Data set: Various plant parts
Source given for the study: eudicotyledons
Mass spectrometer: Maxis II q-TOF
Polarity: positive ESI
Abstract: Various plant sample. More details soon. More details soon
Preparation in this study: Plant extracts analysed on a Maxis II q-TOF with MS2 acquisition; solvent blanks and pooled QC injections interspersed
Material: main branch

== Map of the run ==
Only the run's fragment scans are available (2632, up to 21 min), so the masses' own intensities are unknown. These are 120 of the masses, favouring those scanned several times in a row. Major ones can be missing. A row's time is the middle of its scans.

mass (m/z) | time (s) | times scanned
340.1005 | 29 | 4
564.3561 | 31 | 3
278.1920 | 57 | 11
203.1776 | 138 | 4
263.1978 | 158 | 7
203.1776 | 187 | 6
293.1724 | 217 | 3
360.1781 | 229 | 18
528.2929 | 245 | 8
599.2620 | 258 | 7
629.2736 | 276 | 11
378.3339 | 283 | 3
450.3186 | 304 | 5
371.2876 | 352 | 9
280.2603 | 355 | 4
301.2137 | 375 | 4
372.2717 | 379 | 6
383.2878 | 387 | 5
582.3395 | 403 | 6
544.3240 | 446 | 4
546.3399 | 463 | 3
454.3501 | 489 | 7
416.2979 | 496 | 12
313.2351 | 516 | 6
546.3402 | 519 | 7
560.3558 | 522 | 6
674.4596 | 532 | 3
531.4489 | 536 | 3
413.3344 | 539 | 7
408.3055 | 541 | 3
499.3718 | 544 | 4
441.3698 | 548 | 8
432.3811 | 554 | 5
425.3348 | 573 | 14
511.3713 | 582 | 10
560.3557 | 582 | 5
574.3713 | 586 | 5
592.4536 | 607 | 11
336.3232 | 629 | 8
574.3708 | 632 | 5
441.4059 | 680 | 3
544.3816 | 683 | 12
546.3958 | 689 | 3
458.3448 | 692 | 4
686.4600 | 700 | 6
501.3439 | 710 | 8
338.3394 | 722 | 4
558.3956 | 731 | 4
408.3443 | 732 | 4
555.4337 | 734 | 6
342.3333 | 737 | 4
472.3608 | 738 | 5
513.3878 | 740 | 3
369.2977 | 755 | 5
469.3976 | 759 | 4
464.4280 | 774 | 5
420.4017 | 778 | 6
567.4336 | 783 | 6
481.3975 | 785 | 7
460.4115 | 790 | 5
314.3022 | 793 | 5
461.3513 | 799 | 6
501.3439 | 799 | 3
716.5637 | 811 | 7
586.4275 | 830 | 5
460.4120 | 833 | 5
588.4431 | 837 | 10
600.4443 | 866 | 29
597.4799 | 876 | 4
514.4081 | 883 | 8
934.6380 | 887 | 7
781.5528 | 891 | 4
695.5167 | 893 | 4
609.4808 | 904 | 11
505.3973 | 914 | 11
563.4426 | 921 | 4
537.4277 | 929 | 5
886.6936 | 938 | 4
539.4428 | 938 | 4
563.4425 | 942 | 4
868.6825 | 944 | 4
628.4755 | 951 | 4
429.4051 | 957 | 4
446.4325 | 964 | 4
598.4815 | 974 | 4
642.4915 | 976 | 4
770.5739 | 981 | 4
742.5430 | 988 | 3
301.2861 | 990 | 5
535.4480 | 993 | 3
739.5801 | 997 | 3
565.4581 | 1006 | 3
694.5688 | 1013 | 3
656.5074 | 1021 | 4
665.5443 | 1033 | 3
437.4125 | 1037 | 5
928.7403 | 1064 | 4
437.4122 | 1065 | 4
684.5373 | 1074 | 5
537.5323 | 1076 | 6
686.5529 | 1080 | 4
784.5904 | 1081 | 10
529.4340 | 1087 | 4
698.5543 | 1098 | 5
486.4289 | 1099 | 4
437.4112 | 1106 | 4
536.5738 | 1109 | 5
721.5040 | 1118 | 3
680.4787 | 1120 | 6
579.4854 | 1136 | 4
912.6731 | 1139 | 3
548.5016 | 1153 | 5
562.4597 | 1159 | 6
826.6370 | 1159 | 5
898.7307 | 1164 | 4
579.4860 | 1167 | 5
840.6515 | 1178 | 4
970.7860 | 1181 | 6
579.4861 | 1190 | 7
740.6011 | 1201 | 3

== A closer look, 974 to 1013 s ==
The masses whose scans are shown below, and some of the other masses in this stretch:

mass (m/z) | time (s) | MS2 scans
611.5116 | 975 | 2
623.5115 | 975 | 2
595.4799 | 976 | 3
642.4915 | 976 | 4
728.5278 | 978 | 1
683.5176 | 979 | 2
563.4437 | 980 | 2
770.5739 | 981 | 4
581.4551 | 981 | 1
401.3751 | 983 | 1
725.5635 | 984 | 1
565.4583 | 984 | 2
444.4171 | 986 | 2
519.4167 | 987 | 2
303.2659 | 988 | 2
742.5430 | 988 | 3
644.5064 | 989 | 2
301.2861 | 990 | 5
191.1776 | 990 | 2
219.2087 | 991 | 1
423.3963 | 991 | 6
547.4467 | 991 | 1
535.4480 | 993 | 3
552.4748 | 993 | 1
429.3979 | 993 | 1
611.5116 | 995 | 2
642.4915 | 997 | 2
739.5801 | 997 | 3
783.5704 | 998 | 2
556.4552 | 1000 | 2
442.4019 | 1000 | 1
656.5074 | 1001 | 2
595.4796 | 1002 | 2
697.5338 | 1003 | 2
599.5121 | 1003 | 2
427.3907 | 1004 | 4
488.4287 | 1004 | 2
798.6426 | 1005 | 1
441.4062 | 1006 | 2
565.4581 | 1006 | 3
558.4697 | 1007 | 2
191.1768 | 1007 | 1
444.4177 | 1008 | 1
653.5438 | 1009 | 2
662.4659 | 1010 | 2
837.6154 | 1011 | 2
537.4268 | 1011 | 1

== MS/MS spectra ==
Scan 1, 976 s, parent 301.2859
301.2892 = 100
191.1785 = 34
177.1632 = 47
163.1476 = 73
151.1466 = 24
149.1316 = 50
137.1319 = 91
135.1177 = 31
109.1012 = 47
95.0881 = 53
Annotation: Ion formula probably C22H37+. Confidence 0.79.
Peak assignments:
301.2892 = C22H37+ (precursor)
191.1785 = C14H23+ (C8H14 lost)
177.1632 = C13H21+ (C9H16 lost)
163.1476 = C12H19+ (C10H18 lost)
151.1466 = C11H19+ (C11H18 lost)
149.1316 = C11H17+ (C11H20 lost)
137.1319 = C10H17+ (C12H20 lost)
135.1177 = C10H15+ (C12H22 lost)
109.1012 = C8H13+ (C14H24 lost)

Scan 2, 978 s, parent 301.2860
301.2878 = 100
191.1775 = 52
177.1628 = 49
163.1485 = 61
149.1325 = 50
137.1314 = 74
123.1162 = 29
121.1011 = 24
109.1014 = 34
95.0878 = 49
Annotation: Ion formula probably C22H37+. Confidence 0.79.
Peak assignments:
301.2878 = C22H37+ (precursor)
191.1775 = C14H23+ (C8H14 lost)
177.1628 = C13H21+ (C9H16 lost)
163.1485 = C12H19+ (C10H18 lost)
149.1325 = C11H17+ (C11H20 lost)
137.1314 = C10H17+ (C12H20 lost)
123.1162 = C9H15+ (C13H22 lost)
121.1011 = C9H13+ (C13H24 lost)
109.1014 = C8H13+ (C14H24 lost)

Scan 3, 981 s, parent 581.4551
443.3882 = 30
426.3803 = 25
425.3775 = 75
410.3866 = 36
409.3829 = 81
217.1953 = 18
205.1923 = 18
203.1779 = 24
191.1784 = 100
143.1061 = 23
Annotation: Ion formula probably C36H62NaO4+. Another ion of the same compound would help confirm this. Confidence 0.64.
Peak assignments:
217.1953 = C16H25+
143.1061 = C8H15O2+

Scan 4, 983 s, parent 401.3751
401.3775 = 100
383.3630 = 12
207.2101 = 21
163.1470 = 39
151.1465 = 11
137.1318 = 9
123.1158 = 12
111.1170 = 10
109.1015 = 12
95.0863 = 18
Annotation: Ion formula probably C28H49O+. Confidence 0.86. Class: Steroids and steroid derivatives.
Ranked candidates for C28H48O [M+H]+:
0.25 Campesterol, CC(C)C(C)CCC(C)C1CCC2C3CC=C4CC(O)CCC4(C)C3CCC12C
0.11 CC(C)CCCC(C)C1CCC2C1(C)CCC1C3(C)CCC(O)CC3=CCC12C
0.04 CC(C)CCC(C)C1CCC2C3C(C)C=C4CC(C)(O)CCC4(C)C3CCC12C
0.60 none of these
Peak assignments:
401.3775 = C28H49O+ (precursor)
383.3630 = C28H47+ (H2O lost)
207.2101 = C15H27+ (C13H22O lost)
163.1470 = C12H19+
151.1465 = C11H19+
137.1318 = C10H17+
123.1158 = C9H15+
111.1170 = C8H15+
109.1015 = C8H13+
95.0863 = C7H11+

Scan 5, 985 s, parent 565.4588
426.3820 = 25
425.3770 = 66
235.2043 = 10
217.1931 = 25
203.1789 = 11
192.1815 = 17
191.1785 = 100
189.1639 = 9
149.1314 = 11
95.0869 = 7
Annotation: C38H61O3+; most likely C38H60O3 as [M+H]+. No structure assigned. Confidence 0.96. Class: Prenol lipids.
Peak assignments:
425.3770 = C30H49O+ (C8H12O2 lost)
235.2043 = C16H27O+
217.1931 = C16H25+
203.1789 = C15H23+
191.1785 = C14H23+
189.1639 = C14H21+
149.1314 = C11H17+
95.0869 = C7H11+

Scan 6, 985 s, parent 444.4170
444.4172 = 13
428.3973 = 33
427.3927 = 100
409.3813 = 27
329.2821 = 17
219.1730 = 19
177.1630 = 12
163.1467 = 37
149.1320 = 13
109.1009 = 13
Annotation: Ion formula probably C30H54NO+. This scan alone may not settle the call. Confidence 0.79.
Peak assignments:
444.4172 = C30H54NO+ (precursor)
427.3927 = C30H51O+ (NH3 lost)
409.3813 = C30H49+ (H2O + NH3 lost)
329.2821 = C23H37O+ (C7H17N lost)
219.1730 = C15H23O+
177.1630 = C13H21+
163.1467 = C12H19+
149.1320 = C11H17+
109.1009 = C8H13+

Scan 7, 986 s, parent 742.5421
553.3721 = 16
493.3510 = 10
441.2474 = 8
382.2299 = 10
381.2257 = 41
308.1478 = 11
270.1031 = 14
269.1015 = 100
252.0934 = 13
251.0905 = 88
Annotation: Ion formula probably C41H77NO8P+. This scan alone may not settle the call.

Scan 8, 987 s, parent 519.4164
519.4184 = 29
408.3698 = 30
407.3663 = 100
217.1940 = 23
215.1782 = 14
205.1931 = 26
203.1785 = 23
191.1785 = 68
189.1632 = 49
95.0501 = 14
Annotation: Candidate ion formulas, none certain: C31H55N2O4+, score 0.35; C36H55O2+, score 0.30.

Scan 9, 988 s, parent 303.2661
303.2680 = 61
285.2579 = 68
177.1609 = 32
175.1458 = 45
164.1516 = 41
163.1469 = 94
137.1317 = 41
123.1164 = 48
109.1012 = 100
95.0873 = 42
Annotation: Composition C21H35O+; not identified further. Confidence 0.93.
Peak assignments:
303.2680 = C21H35O+ (precursor)
285.2579 = C21H33+ (H2O lost)
175.1458 = C13H19+ (C8H16O lost)
163.1469 = C12H19+ (C9H16O lost)
137.1317 = C10H17+ (C11H18O lost)
123.1164 = C9H15+ (C12H20O lost)
109.1012 = C8H13+ (C13H22O lost)

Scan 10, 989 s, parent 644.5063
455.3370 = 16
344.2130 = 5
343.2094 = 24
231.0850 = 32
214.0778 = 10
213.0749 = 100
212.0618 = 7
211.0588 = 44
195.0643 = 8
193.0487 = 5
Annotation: Ion formula probably C36H70NO8+. Confidence 0.63.
Peak assignments:
455.3370 = C26H47O6+ (C10H23NO2 lost)
343.2094 = C18H31O6+
231.0850 = C10H15O6+
213.0749 = C10H13O5+
211.0588 = C10H11O5+
195.0643 = C10H11O4+
193.0487 = C10H9O4+

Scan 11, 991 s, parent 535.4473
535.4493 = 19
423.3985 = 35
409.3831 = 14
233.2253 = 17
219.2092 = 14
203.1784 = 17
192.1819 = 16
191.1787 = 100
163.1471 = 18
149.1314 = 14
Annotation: Candidate ion formulas, none certain: C32H59N2O4+, score 0.41; C37H59O2+, score 0.24.

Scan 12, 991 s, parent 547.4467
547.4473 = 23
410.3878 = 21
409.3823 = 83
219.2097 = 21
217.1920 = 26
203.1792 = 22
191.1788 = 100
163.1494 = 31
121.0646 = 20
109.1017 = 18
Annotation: Candidate ion formulas, none certain: C33H59N2O4+, score 0.33. Small ions: 163.1494 C12H19+, 109.1017 C8H13+.

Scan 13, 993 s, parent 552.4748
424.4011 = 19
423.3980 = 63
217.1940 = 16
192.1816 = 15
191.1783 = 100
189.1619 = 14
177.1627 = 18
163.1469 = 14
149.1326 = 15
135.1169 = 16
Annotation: Candidate ion formulas, none certain: C37H62NO2+, score 0.79. If C37H62NO2+: assigned ions: 423.3980 C31H51+, 217.1940 C16H25+, 191.1783 C14H23+, 189.1619 C14H21+, 177.1627 C13H21+, 163.1469 C12H19+, 149.1326 C11H17+, 135.1169 C10H15+.

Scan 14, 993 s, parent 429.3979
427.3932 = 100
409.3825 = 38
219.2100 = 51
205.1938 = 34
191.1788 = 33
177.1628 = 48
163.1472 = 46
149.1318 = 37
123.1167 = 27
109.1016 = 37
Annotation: Small ions: 109.1016 C8H13+.

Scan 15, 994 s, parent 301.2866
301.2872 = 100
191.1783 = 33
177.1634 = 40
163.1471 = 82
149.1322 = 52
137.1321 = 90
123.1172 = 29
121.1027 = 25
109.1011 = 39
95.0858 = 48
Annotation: Ion formula probably C22H37+. Confidence 0.79.
Peak assignments:
301.2872 = C22H37+ (precursor)
191.1783 = C14H23+ (C8H14 lost)
177.1634 = C13H21+ (C9H16 lost)
163.1471 = C12H19+ (C10H18 lost)
149.1322 = C11H17+ (C11H20 lost)
137.1321 = C10H17+ (C12H20 lost)
123.1172 = C9H15+ (C13H22 lost)
121.1027 = C9H13+ (C13H24 lost)
109.1011 = C8H13+ (C14H24 lost)
95.0858 = C7H11+

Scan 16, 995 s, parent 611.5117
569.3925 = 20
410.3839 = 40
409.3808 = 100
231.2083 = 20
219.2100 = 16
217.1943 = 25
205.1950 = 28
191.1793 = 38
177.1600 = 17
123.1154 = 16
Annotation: Candidate ion formulas, none certain: C39H67N2O3+, score 0.10.

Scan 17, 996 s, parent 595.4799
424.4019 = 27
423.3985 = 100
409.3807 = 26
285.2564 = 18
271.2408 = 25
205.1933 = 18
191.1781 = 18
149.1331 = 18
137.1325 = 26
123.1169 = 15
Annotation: Candidate ion formulas, none certain: C33H63N4O5+, score 0.08. Small ions: 149.1331 C11H17+.

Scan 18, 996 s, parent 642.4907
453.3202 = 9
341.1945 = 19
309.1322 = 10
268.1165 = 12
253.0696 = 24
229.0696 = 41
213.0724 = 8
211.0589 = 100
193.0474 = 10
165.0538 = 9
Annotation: C36H68NO8+; most likely C36H64O8 as [M+NH4]+. No structure assigned. Confidence 0.88.
Peak assignments:
453.3202 = C26H45O6+ (C10H23NO2 lost)
341.1945 = C18H29O6+
309.1322 = C16H21O6+
268.1165 = C13H18NO5+
253.0696 = C12H13O6+
229.0696 = C10H13O6+
211.0589 = C10H11O5+
193.0474 = C10H9O4+
165.0538 = C9H9O3+

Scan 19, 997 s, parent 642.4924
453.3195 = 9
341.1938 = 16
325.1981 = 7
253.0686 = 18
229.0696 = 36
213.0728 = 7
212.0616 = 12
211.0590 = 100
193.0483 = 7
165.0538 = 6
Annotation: C36H68NO8+; most likely C36H64O8 as [M+NH4]+. No structure assigned. Confidence 0.89.
Peak assignments:
453.3195 = C26H45O6+ (C10H23NO2 lost)
341.1938 = C18H29O6+
253.0686 = C12H13O6+
229.0696 = C10H13O6+
213.0728 = C10H13O5+
211.0590 = C10H11O5+
193.0483 = C10H9O4+
165.0538 = C9H9O3+

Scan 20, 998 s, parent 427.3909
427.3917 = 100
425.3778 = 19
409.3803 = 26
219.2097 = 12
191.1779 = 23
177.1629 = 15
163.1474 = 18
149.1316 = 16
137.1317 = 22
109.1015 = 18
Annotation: C30H51O+; most likely C30H50O as [M+H]+. No structure assigned. Confidence 0.84. Class: Prenol lipids.
Peak assignments:
427.3917 = C30H51O+ (precursor)
409.3803 = C30H49+ (H2O lost)
219.2097 = C16H27+
191.1779 = C14H23+
177.1629 = C13H21+
163.1474 = C12H19+
149.1316 = C11H17+
137.1317 = C10H17+
109.1015 = C8H13+

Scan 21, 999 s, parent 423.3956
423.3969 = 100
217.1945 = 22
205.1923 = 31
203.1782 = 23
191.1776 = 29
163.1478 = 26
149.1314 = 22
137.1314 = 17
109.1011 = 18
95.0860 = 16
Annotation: Ion formula probably C31H51+. This scan alone may not settle the call. Confidence 0.78.
Peak assignments:
423.3969 = C31H51+ (precursor)
217.1945 = C16H25+
205.1923 = C15H25+
203.1782 = C15H23+
191.1776 = C14H23+
163.1478 = C12H19+
149.1314 = C11H17+
137.1314 = C10H17+
109.1011 = C8H13+
95.0860 = C7H11+

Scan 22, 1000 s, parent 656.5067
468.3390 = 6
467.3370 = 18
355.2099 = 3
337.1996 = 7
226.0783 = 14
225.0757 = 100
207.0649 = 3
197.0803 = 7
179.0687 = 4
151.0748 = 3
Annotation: C37H70NO8+; most likely C37H66O8 as [M+NH4]+. No structure assigned. This scan alone may not settle the call. Confidence 0.75.
Peak assignments:
467.3370 = C27H47O6+ (C10H23NO2 lost)
337.1996 = C19H29O5+
225.0757 = C11H13O5+
197.0803 = C10H13O4+
179.0687 = C10H11O3+

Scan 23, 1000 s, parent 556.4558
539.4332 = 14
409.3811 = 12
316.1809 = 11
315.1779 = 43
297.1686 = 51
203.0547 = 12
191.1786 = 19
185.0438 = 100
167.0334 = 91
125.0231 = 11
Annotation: C32H62NO6+; most likely C32H58O6 as [M+NH4]+. No structure assigned. Confidence 0.97. Class: Fatty Acyls.
Peak assignments:
539.4332 = C32H59O6+ (NH3 lost)
409.3811 = C30H49+
315.1779 = C16H27O6+
297.1686 = C16H25O5+
203.0547 = C8H11O6+
191.1786 = C14H23+
185.0438 = C8H9O5+
167.0334 = C8H7O4+
125.0231 = C6H5O3+

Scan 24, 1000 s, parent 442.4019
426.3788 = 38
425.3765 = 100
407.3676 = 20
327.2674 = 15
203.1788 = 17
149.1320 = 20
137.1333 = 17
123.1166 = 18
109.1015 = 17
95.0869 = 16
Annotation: Ion formula probably C30H52NO+. Another ion of the same compound would help confirm this. Confidence 0.79.
Peak assignments:
425.3765 = C30H49O+ (NH3 lost)
407.3676 = C30H47+ (H2O + NH3 lost)
327.2674 = C23H35O+ (C7H17N lost)
203.1788 = C15H23+
149.1320 = C11H17+
137.1333 = C10H17+
123.1166 = C9H15+
109.1015 = C8H13+
95.0869 = C7H11+

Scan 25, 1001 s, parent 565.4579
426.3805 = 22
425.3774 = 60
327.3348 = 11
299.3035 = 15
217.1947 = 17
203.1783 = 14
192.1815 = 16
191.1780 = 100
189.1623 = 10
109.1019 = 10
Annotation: C38H61O3+; most likely C38H60O3 as [M+H]+. No structure assigned. Confidence 0.95. Class: Prenol lipids.
Peak assignments:
425.3774 = C30H49O+ (C8H12O2 lost)
217.1947 = C16H25+
203.1783 = C15H23+
191.1780 = C14H23+
189.1623 = C14H21+
109.1019 = C8H13+

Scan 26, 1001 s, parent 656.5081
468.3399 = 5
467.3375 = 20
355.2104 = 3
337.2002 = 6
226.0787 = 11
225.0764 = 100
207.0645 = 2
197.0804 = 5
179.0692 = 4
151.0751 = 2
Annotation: C37H70NO8+; most likely C37H66O8 as [M+NH4]+. No structure assigned. This scan alone may not settle the call. Confidence 0.74.
Peak assignments:
467.3375 = C27H47O6+ (C10H23NO2 lost)
337.2002 = C19H29O5+
225.0764 = C11H13O5+
197.0804 = C10H13O4+

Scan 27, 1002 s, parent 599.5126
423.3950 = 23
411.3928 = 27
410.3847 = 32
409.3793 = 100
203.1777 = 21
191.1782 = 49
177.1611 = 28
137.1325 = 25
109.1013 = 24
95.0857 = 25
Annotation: No confident match or formula.

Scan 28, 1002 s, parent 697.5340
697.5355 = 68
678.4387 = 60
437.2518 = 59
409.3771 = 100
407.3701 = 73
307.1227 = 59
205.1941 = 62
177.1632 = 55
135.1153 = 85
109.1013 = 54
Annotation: No confident match or formula.

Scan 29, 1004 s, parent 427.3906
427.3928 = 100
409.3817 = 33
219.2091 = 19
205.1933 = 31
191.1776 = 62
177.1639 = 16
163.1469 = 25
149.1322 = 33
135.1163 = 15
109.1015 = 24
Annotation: Composition C30H51O+; not identified further. Confidence 1.00. Class: Prenol lipids.
Peak assignments:
427.3928 = C30H51O+ (precursor)
409.3817 = C30H49+ (H2O lost)
219.2091 = C16H27+
205.1933 = C15H25+
191.1776 = C14H23+
177.1639 = C13H21+
163.1469 = C12H19+
149.1322 = C11H17+
135.1163 = C10H15+
109.1015 = C8H13+

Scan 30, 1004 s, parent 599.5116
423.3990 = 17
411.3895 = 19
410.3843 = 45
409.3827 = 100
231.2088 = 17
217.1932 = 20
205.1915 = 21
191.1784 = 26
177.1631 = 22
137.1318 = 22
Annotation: Unknown.

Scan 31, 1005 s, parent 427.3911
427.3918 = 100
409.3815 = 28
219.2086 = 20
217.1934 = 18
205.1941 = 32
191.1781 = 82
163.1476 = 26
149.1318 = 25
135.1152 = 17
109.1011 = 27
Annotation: Composition C30H51O+; not identified further. Confidence 1.00. Class: Prenol lipids.
Peak assignments:
427.3918 = C30H51O+ (precursor)
409.3815 = C30H49+ (H2O lost)
219.2086 = C16H27+
217.1934 = C16H25+
205.1941 = C15H25+
191.1781 = C14H23+
163.1476 = C12H19+
149.1318 = C11H17+
135.1152 = C10H15+
109.1011 = C8H13+

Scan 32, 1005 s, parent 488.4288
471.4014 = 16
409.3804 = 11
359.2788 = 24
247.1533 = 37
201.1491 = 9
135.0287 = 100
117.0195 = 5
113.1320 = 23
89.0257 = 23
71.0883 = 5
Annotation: Composition C28H58NO5+; not identified further. This scan alone may not settle the call. Confidence 0.97.
Peak assignments:
471.4014 = C28H55O5+ (NH3 lost)
359.2788 = C20H39O5+ (C8H19N lost)
247.1533 = C12H23O5+
201.1491 = C11H21O3+
135.0287 = C4H7O5+
117.0195 = C4H5O4+
113.1320 = C8H17+

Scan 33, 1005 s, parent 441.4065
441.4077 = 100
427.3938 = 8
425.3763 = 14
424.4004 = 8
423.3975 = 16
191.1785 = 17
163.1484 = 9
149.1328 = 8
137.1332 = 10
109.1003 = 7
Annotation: C31H53O+; most likely C31H52O as [M+H]+. No structure assigned. Confidence 0.89.
Peak assignments:
441.4077 = C31H53O+ (precursor)
427.3938 = C30H51O+ (CH2 lost)
425.3763 = C30H49O+ (CH4 lost)
423.3975 = C31H51+ (H2O lost)
191.1785 = C14H23+
163.1484 = C12H19+
149.1328 = C11H17+
137.1332 = C10H17+
109.1003 = C8H13+

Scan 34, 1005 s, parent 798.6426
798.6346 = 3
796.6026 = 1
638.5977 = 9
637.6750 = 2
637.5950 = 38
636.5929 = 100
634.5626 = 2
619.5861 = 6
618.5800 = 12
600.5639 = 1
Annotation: A weak lead: HexCer 40:2;O3, C46H87NO9, [M+H]+. Confidence 0.57.
Peak assignments:
798.6346 = C46H88NO9+ (precursor)
636.5929 = C40H78NO4+ (C6H10O5 lost)
618.5800 = C40H76NO3+ (C6H12O6 lost)

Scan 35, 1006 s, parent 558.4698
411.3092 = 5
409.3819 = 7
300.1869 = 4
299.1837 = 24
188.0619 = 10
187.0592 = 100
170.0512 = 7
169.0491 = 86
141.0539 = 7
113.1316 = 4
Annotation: C32H64NO6+; most likely C32H60O6 as [M+NH4]+. No structure assigned. Confidence 0.99. Class: Fatty Acyls.
Ranked candidates for C32H60O6 [M+NH4]+:
0.07 tris(2-ethylhexyl) pentane-1,3,5-tricarboxylate, CCCCC(CC)COC(=O)CCC(CCC(=O)OCC(CC)CCCC)C(=O)OCC(CC)CCCC
0.03 trioctyl pentane-1,1,1-tricarboxylate, CCCCCCCCOC(=O)C(CCCC)(C(=O)OCCCCCCCC)C(=O)OCCCCCCCC
0.90 none of these
Peak assignments:
409.3819 = C30H49+
299.1837 = C16H27O5+
187.0592 = C8H11O5+
169.0491 = C8H9O4+
141.0539 = C7H9O3+
113.1316 = C8H17+

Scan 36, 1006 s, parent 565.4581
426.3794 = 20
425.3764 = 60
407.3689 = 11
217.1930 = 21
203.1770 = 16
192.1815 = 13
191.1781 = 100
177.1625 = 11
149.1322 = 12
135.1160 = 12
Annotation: C38H61O3+; most likely C38H60O3 as [M+H]+. No structure assigned. Confidence 0.96. Class: Prenol lipids.
Peak assignments:
425.3764 = C30H49O+ (C8H12O2 lost)
407.3689 = C30H47+ (C8H14O3 lost)
217.1930 = C16H25+
203.1770 = C15H23+
191.1781 = C14H23+
177.1625 = C13H21+
149.1322 = C11H17+
135.1160 = C10H15+

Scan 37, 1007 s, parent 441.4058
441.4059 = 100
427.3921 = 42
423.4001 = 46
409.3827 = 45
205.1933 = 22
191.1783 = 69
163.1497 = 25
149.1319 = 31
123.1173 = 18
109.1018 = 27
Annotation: C31H53O+; most likely C31H52O as [M+H]+. No structure assigned. Confidence 0.88.
Peak assignments:
441.4059 = C31H53O+ (precursor)
427.3921 = C30H51O+ (CH2 lost)
423.4001 = C31H51+ (H2O lost)
409.3827 = C30H49+ (CH4O lost)
205.1933 = C15H25+
191.1783 = C14H23+
149.1319 = C11H17+
123.1173 = C9H15+
109.1018 = C8H13+

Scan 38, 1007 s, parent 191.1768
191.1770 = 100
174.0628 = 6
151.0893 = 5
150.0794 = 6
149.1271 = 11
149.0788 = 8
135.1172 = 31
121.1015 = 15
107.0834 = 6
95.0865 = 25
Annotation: No confident match or formula.

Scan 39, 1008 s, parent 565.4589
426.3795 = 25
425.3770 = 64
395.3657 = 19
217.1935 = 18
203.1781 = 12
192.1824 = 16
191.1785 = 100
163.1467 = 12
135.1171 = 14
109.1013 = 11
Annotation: C38H61O3+; most likely C38H60O3 as [M+H]+. No structure assigned. Confidence 0.95. Class: Prenol lipids.
Peak assignments:
425.3770 = C30H49O+ (C8H12O2 lost)
395.3657 = C29H47+ (C9H14O3 lost)
217.1935 = C16H25+
203.1781 = C15H23+
191.1785 = C14H23+
163.1467 = C12H19+
135.1171 = C10H15+
109.1013 = C8H13+

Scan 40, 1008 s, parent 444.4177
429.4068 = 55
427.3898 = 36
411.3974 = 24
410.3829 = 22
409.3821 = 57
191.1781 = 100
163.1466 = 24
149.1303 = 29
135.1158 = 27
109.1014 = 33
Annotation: C30H54NO+; most likely C30H50O as [M+NH4]+. No structure assigned. Confidence 0.72.
Ranked candidates for C30H50O [M+NH4]+:
0.21 beta-amyrin, CC1(C)CCC2(C)CCC3(C)C(=CCC4C5(C)CCC(O)C(C)(C)C5CCC43C)C2C1
0.04 CC(C)C1=C2CCC3(C)C(CCC4C5(C)CCC(O)C(C)(C)C5CCC43C)C2(C)CC1
0.75 none of these
Peak assignments:
427.3898 = C30H51O+ (NH3 lost)
409.3821 = C30H49+ (H2O + NH3 lost)
191.1781 = C14H23+
163.1466 = C12H19+
149.1303 = C11H17+
135.1158 = C10H15+
109.1014 = C8H13+

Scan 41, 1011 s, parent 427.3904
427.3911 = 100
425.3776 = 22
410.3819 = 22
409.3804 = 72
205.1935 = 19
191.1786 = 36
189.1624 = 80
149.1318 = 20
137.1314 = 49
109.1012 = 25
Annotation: Composition C30H51O+; not identified further. Confidence 1.00. Class: Prenol lipids.
Peak assignments:
427.3911 = C30H51O+ (precursor)
409.3804 = C30H49+ (H2O lost)
205.1935 = C15H25+
191.1786 = C14H23+
189.1624 = C14H21+
149.1318 = C11H17+
137.1314 = C10H17+
109.1012 = C8H13+

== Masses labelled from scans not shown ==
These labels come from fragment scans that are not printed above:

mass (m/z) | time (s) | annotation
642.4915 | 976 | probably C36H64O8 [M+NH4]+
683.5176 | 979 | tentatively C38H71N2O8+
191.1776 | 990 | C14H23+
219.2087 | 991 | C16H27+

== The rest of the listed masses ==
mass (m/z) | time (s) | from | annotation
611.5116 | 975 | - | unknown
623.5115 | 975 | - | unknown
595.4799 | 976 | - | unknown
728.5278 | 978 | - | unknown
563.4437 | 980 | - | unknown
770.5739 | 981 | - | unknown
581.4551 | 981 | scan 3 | tentatively C36H62NaO4+
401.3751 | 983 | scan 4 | tentatively C28H49O+
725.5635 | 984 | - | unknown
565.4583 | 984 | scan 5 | probably C38H60O3 [M+H]+
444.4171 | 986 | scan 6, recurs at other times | tentatively C30H54NO+ (perhaps background, or a peak's tail)
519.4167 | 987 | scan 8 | unknown
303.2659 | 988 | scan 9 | C21H35O+
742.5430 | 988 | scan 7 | tentatively C41H77NO8P+
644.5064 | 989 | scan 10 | tentatively C36H70NO8+
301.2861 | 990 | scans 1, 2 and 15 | tentatively C22H37+
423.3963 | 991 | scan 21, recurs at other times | tentatively C31H51+ (perhaps background, or a peak's tail)
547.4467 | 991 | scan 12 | unknown
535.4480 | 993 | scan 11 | unknown
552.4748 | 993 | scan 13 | unknown
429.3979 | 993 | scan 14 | unknown
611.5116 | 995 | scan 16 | unknown
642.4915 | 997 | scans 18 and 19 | probably C36H64O8 [M+NH4]+
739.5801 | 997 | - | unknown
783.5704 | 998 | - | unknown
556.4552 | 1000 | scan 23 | probably C32H58O6 [M+NH4]+
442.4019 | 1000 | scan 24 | tentatively C30H52NO+
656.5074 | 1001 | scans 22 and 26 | probably C37H66O8 [M+NH4]+
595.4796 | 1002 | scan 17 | unknown
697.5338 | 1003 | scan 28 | unknown
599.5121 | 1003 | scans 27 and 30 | unknown
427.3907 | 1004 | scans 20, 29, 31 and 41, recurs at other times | probably C30H50O [M+H]+ (perhaps background, or a peak's tail)
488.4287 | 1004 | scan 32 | probably C28H58NO5+
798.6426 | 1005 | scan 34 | tentatively HexCer 40:2;O3, C46H87NO9 [M+H]+
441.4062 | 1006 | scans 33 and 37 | probably C31H52O [M+H]+
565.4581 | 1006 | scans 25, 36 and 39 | probably C38H60O3 [M+H]+
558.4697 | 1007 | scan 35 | probably C32H60O6 [M+NH4]+
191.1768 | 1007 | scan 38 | unknown
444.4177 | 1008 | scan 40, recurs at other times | probably C30H50O [M+NH4]+ (perhaps background, or a peak's tail)
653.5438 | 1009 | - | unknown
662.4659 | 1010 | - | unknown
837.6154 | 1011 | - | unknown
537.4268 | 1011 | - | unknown